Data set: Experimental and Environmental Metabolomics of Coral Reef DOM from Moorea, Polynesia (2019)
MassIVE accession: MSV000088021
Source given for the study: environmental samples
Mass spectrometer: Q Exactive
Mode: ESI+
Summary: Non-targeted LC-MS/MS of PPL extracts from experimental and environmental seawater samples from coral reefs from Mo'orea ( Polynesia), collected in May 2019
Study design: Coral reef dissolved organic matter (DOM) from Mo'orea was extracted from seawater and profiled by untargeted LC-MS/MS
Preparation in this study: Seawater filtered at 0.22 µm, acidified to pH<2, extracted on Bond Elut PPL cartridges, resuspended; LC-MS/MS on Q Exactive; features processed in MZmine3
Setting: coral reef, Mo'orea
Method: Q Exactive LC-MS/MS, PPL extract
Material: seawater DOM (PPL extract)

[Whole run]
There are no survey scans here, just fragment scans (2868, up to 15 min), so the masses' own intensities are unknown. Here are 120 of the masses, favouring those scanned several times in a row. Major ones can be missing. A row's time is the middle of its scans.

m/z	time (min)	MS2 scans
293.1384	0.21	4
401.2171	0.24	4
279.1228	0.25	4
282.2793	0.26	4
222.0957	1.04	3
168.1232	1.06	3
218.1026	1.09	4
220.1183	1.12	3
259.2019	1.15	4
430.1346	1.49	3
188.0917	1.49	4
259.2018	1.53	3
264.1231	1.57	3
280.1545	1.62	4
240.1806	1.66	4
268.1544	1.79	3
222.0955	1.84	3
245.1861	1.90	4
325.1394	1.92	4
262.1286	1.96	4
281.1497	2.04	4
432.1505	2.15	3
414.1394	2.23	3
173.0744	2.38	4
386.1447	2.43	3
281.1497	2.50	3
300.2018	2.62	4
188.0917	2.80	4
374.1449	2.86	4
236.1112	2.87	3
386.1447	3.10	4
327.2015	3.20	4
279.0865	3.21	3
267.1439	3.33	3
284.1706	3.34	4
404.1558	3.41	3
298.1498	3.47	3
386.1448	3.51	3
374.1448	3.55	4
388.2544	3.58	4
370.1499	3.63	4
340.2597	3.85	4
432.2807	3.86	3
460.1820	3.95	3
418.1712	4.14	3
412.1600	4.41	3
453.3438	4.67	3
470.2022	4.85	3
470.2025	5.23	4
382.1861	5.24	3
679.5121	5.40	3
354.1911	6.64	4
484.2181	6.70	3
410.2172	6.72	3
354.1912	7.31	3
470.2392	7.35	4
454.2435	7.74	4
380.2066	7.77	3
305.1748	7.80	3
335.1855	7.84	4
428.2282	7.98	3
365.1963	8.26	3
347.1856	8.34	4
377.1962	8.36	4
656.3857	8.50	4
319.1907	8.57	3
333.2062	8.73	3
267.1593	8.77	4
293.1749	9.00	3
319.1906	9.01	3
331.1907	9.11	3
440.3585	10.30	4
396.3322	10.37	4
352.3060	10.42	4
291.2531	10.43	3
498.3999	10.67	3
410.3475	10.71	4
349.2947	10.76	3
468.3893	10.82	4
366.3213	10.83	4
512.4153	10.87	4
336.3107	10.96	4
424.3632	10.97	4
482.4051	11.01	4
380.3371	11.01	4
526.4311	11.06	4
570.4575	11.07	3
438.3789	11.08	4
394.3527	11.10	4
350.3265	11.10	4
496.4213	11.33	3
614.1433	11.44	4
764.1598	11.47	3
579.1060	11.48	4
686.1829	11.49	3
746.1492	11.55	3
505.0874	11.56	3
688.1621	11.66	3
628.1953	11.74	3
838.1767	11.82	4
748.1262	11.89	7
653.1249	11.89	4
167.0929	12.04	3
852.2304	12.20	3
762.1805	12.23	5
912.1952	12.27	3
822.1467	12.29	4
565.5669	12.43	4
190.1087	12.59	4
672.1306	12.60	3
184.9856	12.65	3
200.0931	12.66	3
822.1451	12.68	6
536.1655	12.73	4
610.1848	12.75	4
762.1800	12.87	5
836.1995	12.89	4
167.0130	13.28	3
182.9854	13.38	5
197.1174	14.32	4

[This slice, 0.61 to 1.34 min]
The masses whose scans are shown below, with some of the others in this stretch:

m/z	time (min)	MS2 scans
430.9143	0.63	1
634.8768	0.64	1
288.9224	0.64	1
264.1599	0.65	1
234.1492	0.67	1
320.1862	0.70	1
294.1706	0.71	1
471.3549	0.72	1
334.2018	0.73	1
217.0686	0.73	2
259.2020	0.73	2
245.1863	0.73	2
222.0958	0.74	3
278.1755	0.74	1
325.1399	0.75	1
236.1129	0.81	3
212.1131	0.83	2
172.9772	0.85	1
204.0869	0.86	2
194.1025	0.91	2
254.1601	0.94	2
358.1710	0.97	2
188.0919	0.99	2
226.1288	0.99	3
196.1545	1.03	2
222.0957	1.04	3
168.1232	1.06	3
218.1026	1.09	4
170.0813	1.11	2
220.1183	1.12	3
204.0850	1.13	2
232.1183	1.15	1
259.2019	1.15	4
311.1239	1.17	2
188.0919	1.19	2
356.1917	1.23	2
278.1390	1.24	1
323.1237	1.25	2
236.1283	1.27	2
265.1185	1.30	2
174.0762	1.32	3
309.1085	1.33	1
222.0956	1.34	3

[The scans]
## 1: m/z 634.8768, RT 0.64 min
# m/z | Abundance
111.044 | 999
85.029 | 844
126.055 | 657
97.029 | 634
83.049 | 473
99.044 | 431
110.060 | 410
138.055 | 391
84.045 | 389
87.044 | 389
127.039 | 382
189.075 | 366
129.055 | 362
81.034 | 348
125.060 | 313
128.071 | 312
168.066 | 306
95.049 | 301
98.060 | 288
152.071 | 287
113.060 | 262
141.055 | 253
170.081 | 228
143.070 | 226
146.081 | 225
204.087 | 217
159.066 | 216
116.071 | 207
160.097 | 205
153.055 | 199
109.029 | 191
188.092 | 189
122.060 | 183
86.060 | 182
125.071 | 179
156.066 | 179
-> Likely salt cluster ion. A better scan would help confirm this. (p = 0.78)

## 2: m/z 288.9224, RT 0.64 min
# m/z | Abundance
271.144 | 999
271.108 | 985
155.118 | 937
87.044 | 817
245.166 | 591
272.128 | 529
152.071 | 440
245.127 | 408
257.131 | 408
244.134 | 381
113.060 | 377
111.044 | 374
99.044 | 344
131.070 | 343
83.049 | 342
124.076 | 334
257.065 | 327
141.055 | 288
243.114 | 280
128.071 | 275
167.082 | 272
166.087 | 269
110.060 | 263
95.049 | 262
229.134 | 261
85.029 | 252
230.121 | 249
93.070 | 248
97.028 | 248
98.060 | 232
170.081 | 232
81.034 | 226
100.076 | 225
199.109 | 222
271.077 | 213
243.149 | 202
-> Likely inorganic or metal-containing ion. A better scan would help confirm this. (p = 0.77)

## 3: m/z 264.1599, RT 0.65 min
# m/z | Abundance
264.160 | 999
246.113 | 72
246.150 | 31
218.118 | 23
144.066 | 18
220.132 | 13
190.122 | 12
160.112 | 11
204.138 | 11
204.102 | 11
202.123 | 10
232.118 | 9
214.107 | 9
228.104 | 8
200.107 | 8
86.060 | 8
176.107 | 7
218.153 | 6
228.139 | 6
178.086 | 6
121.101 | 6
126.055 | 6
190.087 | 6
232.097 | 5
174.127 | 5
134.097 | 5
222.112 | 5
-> The ion is C15H22NO3+. (p = 0.95).
Peak formulas, by exact mass:
- 86.060 C4H8NO+
- 121.101 C9H13+
- 126.055 C6H8NO2+
- 134.097 C9H12N+
- 144.066 C6H10NO3+
- 160.112 C11H14N+
- 174.127 C12H16N+ (C3H6O3 lost)
- 176.107 C11H14NO+ (C4H8O2 lost)
- 178.086 C10H12NO2+ (C5H10O lost)
- 190.087 C11H12NO2+ (C4H10O lost)
- 190.122 C12H16NO+ (C3H6O2 lost)
- 200.107 C13H14NO+
- 202.123 C13H16NO+ (C2H6O2 lost)
- 204.102 C12H14NO2+ (C3H8O lost)
- 204.138 C13H18NO+ (C2H4O2 lost)
- 218.118 C13H16NO2+ (C2H6O lost)
- 228.139 C15H18NO+ (2 H2O lost)
- 246.150 C15H20NO2+ (H2O lost)
- 264.160 C15H22NO3+ (precursor)

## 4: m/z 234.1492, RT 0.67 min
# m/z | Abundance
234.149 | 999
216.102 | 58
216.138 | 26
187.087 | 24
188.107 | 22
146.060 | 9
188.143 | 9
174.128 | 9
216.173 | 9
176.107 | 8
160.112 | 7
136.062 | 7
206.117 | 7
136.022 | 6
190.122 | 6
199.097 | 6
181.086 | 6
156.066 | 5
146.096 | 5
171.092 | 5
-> The ion is C14H20NO2+.

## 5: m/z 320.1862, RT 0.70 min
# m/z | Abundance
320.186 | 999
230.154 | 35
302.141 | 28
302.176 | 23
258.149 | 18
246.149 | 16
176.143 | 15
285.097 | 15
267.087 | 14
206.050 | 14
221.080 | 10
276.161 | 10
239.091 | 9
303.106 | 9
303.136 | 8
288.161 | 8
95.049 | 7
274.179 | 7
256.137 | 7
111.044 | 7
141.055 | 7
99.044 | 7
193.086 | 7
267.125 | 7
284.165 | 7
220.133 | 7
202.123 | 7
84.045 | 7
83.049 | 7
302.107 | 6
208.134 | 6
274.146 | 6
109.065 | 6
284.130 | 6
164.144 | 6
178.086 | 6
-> Best ion formula, uncertain: C18H26NO4+. (p = 0.85).
Peak formulas, by exact mass:
- 83.049 C5H7O+
- 84.045 C4H6NO+
- 95.049 C6H7O+
- 99.044 C5H7O2+
- 109.065 C7H9O+
- 111.044 C6H7O2+
- 141.055 C7H9O3+
- 164.144 C11H18N+
- 176.143 C12H18N+
- 178.086 C10H12NO2+
- 193.086 C11H13O3+
- 202.123 C13H16NO+
- 208.134 C12H18NO2+
- 220.133 C13H18NO2+
- 230.154 C15H20NO+ (C3H6O3 lost)
- 246.149 C15H20NO2+ (C3H6O2 lost)
- 258.149 C16H20NO2+ (C2H6O2 lost)
- 284.165 C18H22NO2+ (2 H2O lost)
- 288.161 C17H22NO3+ (CH4O lost)
- 302.176 C18H24NO3+ (H2O lost)
- 320.186 C18H26NO4+ (precursor)

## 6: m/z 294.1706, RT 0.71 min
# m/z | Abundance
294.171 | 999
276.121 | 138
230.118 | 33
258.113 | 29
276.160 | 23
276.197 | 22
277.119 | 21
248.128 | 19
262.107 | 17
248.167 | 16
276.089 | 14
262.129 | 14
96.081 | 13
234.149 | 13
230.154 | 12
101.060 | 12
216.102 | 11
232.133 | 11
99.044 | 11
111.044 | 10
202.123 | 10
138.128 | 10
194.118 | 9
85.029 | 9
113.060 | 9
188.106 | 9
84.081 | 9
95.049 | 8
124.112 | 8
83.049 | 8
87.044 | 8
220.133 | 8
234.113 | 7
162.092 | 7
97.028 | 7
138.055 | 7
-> The ion is C16H24NO4+. A better scan would help confirm this.

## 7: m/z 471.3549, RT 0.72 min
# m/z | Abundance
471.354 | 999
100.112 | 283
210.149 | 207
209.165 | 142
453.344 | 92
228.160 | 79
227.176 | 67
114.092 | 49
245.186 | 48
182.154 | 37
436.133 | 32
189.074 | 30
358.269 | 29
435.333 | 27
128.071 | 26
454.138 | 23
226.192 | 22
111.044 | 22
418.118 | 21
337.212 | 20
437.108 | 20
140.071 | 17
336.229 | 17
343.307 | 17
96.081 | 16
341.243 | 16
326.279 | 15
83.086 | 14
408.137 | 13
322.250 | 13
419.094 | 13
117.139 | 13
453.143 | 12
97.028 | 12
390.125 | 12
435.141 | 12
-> Tentatively NCCCCCCNC(=O)CCCCC(=O)NCCCCCCNC(=O)CCCCC(=O)O or a related isomer (C24H46N4O5, [M+H]+). (p = 0.52).
Peak formulas, by exact mass:
- 83.086 C6H11+
- 96.081 C6H10N+
- 97.028 C5H5O2+
- 100.112 C6H14N+
- 111.044 C6H7O2+
- 114.092 C6H12NO+
- 117.139 C6H17N2+
- 128.071 C6H10NO2+
- 140.071 C7H10NO2+
- 182.154 C11H20NO+
- 209.165 C12H21N2O+
- 210.149 C12H20NO2+
- 226.192 C12H24N3O+
- 227.176 C12H23N2O2+
- 228.160 C12H22NO3+
- 245.186 C12H25N2O3+
- 322.250 C18H32N3O2+
- 341.243 C18H33N2O4+
- 343.307 C18H39N4O2+
- 358.269 C18H36N3O4+
- 435.333 C24H43N4O3+ (2 H2O lost)
- 453.344 C24H45N4O4+ (H2O lost)
- 471.354 C24H47N4O5+ (precursor)
Candidates for C24H46N4O5 [M+H]+, with the chance of each:
- NCCCCCCNC(=O)CCCCC(=O)NCCCCCCNC(=O)CCCCC(=O)O (22%)
- other (78%)

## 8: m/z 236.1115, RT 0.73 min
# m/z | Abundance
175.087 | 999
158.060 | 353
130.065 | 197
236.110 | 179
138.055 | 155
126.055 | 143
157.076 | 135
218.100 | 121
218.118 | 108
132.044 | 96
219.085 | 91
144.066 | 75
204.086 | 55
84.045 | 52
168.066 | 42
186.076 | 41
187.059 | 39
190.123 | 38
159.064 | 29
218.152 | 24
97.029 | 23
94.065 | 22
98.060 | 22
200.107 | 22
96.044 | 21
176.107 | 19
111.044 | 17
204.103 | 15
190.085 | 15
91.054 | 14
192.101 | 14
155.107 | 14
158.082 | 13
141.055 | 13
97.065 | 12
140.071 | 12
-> Losses from the precursor: H2O to 218.100. Low-mass fragments fit 144.066 C6H10NO3+, 130.065 C9H8N+, 84.045 C4H6NO+.

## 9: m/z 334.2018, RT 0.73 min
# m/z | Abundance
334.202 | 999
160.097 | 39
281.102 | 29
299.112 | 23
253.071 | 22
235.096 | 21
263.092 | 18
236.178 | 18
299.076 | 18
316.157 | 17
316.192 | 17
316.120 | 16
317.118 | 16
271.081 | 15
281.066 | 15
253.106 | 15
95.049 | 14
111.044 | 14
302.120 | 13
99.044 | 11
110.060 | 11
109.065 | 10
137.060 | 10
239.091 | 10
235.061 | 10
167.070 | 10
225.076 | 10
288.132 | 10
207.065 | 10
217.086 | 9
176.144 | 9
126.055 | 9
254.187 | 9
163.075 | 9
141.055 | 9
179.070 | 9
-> Ion C19H28NO4+, likely [M+H]+ of C19H27NO4; structure open. A better scan would help confirm this. (p = 0.73).
Peak formulas, by exact mass:
- 95.049 C6H7O+
- 99.044 C5H7O2+
- 109.065 C7H9O+
- 110.060 C6H8NO+
- 111.044 C6H7O2+
- 126.055 C6H8NO2+
- 137.060 C8H9O2+
- 141.055 C7H9O3+
- 160.097 C7H14NO3+
- 163.075 C10H11O2+
- 167.070 C9H11O3+
- 176.144 C12H18N+
- 179.070 C10H11O3+
- 207.065 C11H11O4+
- 217.086 C13H13O3+
- 235.096 C13H15O4+ (C6H13N lost)
- 236.178 C15H24O2+•
- 316.192 C19H26NO3+ (H2O lost)
- 334.202 C19H28NO4+ (precursor)

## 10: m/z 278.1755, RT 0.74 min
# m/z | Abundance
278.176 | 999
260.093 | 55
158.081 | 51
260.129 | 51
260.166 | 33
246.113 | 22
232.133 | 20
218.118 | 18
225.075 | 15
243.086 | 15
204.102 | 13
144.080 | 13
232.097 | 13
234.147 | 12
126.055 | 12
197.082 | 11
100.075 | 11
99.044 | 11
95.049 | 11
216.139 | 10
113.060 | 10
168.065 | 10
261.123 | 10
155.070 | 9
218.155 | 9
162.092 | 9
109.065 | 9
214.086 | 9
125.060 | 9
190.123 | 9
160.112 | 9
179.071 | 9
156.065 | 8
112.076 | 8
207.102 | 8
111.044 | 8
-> Best ion formula, uncertain: C16H24NO3+. (p = 0.85).
Peak formulas, by exact mass:
- 95.049 C6H7O+
- 99.044 C5H7O2+
- 100.075 C5H10NO+
- 109.065 C7H9O+
- 111.044 C6H7O2+
- 112.076 C6H10NO+
- 113.060 C6H9O2+
- 125.060 C7H9O2+
- 126.055 C6H8NO2+
- 144.080 C10H10N+
- 155.070 C8H11O3+
- 156.065 C7H10NO3+
- 158.081 C7H12NO3+
- 160.112 C11H14N+
- 162.092 C10H12NO+
- 168.065 C8H10NO3+
- 179.071 C10H11O3+ (C6H13N lost)
- 190.123 C12H16NO+ (C4H8O2 lost)
- 204.102 C12H14NO2+ (C4H10O lost)
- 207.102 C12H15O3+ (C4H9N lost)
- 216.139 C14H18NO+ (C2H6O2 lost)
- 218.118 C13H16NO2+ (C3H8O lost)
- 232.133 C14H18NO2+ (C2H6O lost)
- 260.166 C16H22NO2+ (H2O lost)
- 278.176 C16H24NO3+ (precursor)

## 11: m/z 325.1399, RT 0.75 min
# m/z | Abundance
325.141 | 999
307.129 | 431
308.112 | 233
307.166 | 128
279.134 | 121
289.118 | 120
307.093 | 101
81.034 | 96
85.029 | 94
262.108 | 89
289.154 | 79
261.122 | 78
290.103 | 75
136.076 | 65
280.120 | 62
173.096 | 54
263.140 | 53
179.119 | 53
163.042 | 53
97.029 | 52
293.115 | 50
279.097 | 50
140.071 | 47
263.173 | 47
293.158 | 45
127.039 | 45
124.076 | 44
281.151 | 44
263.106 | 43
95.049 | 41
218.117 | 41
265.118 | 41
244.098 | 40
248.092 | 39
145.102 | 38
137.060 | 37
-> Ion C15H21N2O6+, likely [M+H]+ of C15H20N2O6; structure open. (p = 0.72).
Peak formulas, by exact mass:
- 81.034 C5H5O+
- 85.029 C4H5O2+
- 95.049 C6H7O+
- 97.029 C5H5O2+
- 124.076 C7H10NO+
- 127.039 C6H7O3+
- 136.076 C8H10NO+
- 137.060 C8H9O2+
- 140.071 C7H10NO2+
- 145.102 C11H13+
- 173.096 C12H13O+
- 179.119 C10H15N2O+
- 218.117 C13H16NO2+
- 244.098 C14H14NO3+
- 248.092 C13H14NO4+ (C2H7NO2 lost)
- 262.108 C14H16NO4+ (CH5NO2 lost)
- 265.118 C13H17N2O4+ (C2H4O2 lost)
- 279.097 C13H15N2O5+ (C2H6O lost)
- 279.134 C14H19N2O4+ (CH2O2 lost)
- 281.151 C14H21N2O4+ (CO2 lost)
- 289.118 C15H17N2O4+ (2 H2O lost)
- 290.103 C15H16NO5+ (H2O + NH3 lost)
- 307.129 C15H19N2O5+ (H2O lost)
- 325.141 C15H21N2O6+ (precursor)

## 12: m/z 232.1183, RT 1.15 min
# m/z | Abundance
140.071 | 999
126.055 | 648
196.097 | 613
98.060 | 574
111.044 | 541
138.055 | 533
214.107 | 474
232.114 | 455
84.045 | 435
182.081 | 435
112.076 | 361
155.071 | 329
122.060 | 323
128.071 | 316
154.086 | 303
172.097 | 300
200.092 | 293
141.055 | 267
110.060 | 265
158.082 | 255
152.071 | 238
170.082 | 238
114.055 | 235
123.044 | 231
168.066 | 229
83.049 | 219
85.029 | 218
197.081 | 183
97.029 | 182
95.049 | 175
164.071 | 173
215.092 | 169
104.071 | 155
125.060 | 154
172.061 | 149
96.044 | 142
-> The ion is C10H18NO5+. (p = 1.00).
Peak formulas, by exact mass:
- 83.049 C5H7O+
- 84.045 C4H6NO+
- 85.029 C4H5O2+
- 95.049 C6H7O+
- 96.044 C5H6NO+
- 97.029 C5H5O2+
- 98.060 C5H8NO+
- 104.071 C4H10NO2+
- 110.060 C6H8NO+
- 111.044 C6H7O2+
- 112.076 C6H10NO+
- 114.055 C5H8NO2+
- 122.060 C7H8NO+
- 123.044 C7H7O2+
- 125.060 C7H9O2+
- 126.055 C6H8NO2+
- 128.071 C6H10NO2+
- 138.055 C7H8NO2+
- 140.071 C7H10NO2+ (C3H8O3 lost)
- 141.055 C7H9O3+ (C3H9NO2 lost)
- 152.071 C8H10NO2+
- 154.086 C8H12NO2+ (C2H6O3 lost)
- 155.071 C8H11O3+ (C2H7NO2 lost)
- 158.082 C7H12NO3+ (C3H6O2 lost)
- 164.071 C9H10NO2+
- 168.066 C8H10NO3+
- 170.082 C8H12NO3+ (C2H6O2 lost)
- 172.061 C7H10NO4+ (C3H8O lost)
- 172.097 C8H14NO3+ (C2H4O2 lost)
- 182.081 C9H12NO3+
- 196.097 C10H14NO3+ (2 H2O lost)
- 197.081 C10H13O4+ (H2O + NH3 lost)
- 200.092 C9H14NO4+ (CH4O lost)
- 214.107 C10H16NO4+ (H2O lost)
- 215.092 C10H15O5+ (NH3 lost)

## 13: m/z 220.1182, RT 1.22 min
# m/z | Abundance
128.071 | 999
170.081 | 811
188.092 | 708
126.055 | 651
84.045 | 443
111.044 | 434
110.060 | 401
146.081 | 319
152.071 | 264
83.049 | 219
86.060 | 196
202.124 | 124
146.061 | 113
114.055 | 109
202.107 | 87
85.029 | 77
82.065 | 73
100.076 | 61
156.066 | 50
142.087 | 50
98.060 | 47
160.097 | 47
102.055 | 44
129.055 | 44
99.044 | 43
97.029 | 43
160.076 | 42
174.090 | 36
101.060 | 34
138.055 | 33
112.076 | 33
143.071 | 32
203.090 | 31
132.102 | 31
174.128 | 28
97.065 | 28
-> Ion C9H18NO5+, likely [M+H]+ of C9H17NO5; structure open. (p = 0.99). Class: Organooxygen compounds.
Peak formulas, by exact mass:
- 82.065 C5H8N+
- 83.049 C5H7O+
- 84.045 C4H6NO+
- 85.029 C4H5O2+
- 86.060 C4H8NO+
- 97.029 C5H5O2+
- 98.060 C5H8NO+
- 99.044 C5H7O2+
- 100.076 C5H10NO+
- 102.055 C4H8NO2+
- 110.060 C6H8NO+
- 111.044 C6H7O2+
- 114.055 C5H8NO2+
- 126.055 C6H8NO2+
- 128.071 C6H10NO2+ (C3H8O3 lost)
- 129.055 C6H9O3+ (C3H9NO2 lost)
- 142.087 C7H12NO2+ (C2H6O3 lost)
- 146.081 C6H12NO3+ (C3H6O2 lost)
- 152.071 C8H10NO2+
- 156.066 C7H10NO3+
- 160.097 C7H14NO3+ (C2H4O2 lost)
- 170.081 C8H12NO3+
- 188.092 C8H14NO4+ (CH4O lost)
- 202.107 C9H16NO4+ (H2O lost)

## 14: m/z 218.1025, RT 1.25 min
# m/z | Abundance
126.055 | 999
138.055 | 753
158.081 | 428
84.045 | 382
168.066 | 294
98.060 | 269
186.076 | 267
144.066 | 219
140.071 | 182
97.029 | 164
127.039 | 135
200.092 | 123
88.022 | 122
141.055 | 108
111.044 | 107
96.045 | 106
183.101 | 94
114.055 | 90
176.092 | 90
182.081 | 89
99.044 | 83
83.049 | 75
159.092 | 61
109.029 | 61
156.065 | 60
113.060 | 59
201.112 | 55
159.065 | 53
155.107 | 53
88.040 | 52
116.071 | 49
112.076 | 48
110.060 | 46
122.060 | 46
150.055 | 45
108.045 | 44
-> The ion is C9H16NO5+. (p = 1.00).
Peak formulas, by exact mass:
- 83.049 C5H7O+
- 84.045 C4H6NO+
- 88.040 C3H6NO2+
- 96.045 C5H6NO+
- 97.029 C5H5O2+
- 98.060 C5H8NO+
- 99.044 C5H7O2+
- 108.045 C6H6NO+
- 109.029 C6H5O2+
- 110.060 C6H8NO+
- 111.044 C6H7O2+
- 112.076 C6H10NO+
- 113.060 C6H9O2+
- 114.055 C5H8NO2+
- 116.071 C5H10NO2+
- 122.060 C7H8NO+
- 126.055 C6H8NO2+ (C3H8O3 lost)
- 127.039 C6H7O3+ (C3H9NO2 lost)
- 138.055 C7H8NO2+
- 140.071 C7H10NO2+ (C2H6O3 lost)
- 141.055 C7H9O3+ (C2H7NO2 lost)
- 144.066 C6H10NO3+ (C3H6O2 lost)
- 150.055 C8H8NO2+
- 156.065 C7H10NO3+ (C2H6O2 lost)
- 158.081 C7H12NO3+ (C2H4O2 lost)
- 159.065 C7H11O4+ (C2H5NO lost)
- 168.066 C8H10NO3+
- 176.092 C7H14NO4+ (C2H2O lost)
- 182.081 C9H12NO3+ (2 H2O lost)
- 186.076 C8H12NO4+ (CH4O lost)
- 200.092 C9H14NO4+ (H2O lost)

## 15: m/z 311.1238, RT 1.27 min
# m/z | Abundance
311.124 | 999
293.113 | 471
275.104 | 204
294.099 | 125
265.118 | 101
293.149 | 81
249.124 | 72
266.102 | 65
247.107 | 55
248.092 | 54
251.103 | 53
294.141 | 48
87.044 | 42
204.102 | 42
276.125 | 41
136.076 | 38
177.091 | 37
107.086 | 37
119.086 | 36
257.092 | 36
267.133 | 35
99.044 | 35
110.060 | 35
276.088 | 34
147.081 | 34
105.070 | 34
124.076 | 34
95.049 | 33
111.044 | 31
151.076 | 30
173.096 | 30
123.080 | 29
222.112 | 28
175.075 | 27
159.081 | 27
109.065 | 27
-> The ion is C14H19N2O6+. (p = 1.00).
Peak formulas, by exact mass:
- 87.044 C4H7O2+
- 95.049 C6H7O+
- 99.044 C5H7O2+
- 105.070 C8H9+
- 107.086 C8H11+
- 109.065 C7H9O+
- 110.060 C6H8NO+
- 111.044 C6H7O2+
- 119.086 C9H11+
- 123.080 C8H11O+
- 124.076 C7H10NO+
- 136.076 C8H10NO+
- 147.081 C10H11O+
- 151.076 C9H11O2+
- 159.081 C11H11O+
- 173.096 C12H13O+
- 175.075 C11H11O2+
- 177.091 C11H13O2+
- 204.102 C12H14NO2+
- 222.112 C12H16NO3+ (C2H3NO3 lost)
- 248.092 C13H14NO4+ (CH5NO2 lost)
- 249.124 C13H17N2O3+ (CH2O3 lost)
- 251.103 C12H15N2O4+ (C2H4O2 lost)
- 257.092 C14H13N2O3+ (3 H2O lost)
- 265.118 C13H17N2O4+ (CH2O2 lost)
- 266.102 C13H16NO5+ (CH3NO lost)
- 275.104 C14H15N2O4+ (2 H2O lost)
- 293.113 C14H17N2O5+ (H2O lost)
- 311.124 C14H19N2O6+ (precursor)

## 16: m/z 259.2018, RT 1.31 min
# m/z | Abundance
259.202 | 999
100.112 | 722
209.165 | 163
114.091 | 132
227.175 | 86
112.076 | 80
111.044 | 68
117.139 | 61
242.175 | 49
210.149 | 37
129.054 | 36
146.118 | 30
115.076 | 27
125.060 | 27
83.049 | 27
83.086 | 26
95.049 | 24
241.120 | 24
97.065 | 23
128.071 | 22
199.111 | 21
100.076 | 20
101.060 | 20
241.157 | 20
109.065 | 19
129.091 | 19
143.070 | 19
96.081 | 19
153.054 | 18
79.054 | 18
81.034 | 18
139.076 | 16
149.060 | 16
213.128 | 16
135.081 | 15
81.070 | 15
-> Ion C13H27N2O3+, likely [M+H]+ of C13H26N2O3; structure open. (p = 0.96). Class: Fatty Acyls.
Peak formulas, by exact mass:
- 100.112 C6H14N+
- 111.044 C6H7O2+
- 112.076 C6H10NO+
- 114.091 C6H12NO+
- 117.139 C6H17N2+
- 129.054 C6H9O3+
- 146.118 C7H16NO2+
- 209.165 C12H21N2O+
- 210.149 C12H20NO2+
- 227.175 C12H23N2O2+ (CH4O lost)
- 242.175 C13H24NO3+ (NH3 lost)
- 259.202 C13H27N2O3+ (precursor)
Candidates for C13H26N2O3 [M+H]+, with the chance of each:
- methyl 6-(6-aminohexylamino)-6-oxohexanoate, COC(=O)CCCCC(=O)NCCCCCCN (45%)
- 7-(6-aminohexylamino)-7-oxoheptanoic acid, NCCCCCCNC(=O)CCCCCC(=O)O (18%)
- other (37%)

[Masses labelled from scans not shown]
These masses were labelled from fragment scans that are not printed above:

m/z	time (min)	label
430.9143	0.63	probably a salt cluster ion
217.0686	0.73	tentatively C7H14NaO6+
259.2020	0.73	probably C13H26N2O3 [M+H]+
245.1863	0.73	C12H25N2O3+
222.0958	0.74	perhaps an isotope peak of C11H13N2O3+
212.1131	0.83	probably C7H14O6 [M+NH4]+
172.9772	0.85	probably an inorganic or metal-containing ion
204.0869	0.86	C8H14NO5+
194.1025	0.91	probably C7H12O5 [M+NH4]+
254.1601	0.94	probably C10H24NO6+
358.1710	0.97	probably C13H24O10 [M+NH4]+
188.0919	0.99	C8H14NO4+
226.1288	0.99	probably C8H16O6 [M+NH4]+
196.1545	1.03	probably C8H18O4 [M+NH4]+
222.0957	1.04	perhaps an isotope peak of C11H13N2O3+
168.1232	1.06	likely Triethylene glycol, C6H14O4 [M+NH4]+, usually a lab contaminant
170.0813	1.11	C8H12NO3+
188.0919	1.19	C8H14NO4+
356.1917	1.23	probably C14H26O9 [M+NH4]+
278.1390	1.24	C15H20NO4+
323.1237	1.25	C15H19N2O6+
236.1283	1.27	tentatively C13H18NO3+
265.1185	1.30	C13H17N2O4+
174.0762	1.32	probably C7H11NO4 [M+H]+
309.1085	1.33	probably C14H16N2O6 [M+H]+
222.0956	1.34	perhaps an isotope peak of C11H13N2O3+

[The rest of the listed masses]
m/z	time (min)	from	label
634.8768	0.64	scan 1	probably a salt cluster ion
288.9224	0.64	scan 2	probably an inorganic or metal-containing ion
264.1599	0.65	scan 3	C15H22NO3+
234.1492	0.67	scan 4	probably C14H20NO2+
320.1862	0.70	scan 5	tentatively C18H26NO4+
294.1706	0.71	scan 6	probably C16H24NO4+
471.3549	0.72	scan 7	tentatively NCCCCCCNC(=O)CCCCC(=O)NCCCCCCNC(=O)CCCCC(=O)O or an isomer, C24H46N4O5 [M+H]+, usually a lab contaminant
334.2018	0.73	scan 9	probably C19H27NO4 [M+H]+
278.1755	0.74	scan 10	tentatively C16H24NO3+
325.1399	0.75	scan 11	probably C15H20N2O6 [M+H]+
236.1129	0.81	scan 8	unlabelled
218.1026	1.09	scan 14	C9H16NO5+
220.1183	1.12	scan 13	probably C9H17NO5 [M+H]+
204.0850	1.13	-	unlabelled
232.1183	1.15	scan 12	C10H18NO5+
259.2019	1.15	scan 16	probably C13H26N2O3 [M+H]+
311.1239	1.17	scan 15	C14H19N2O6+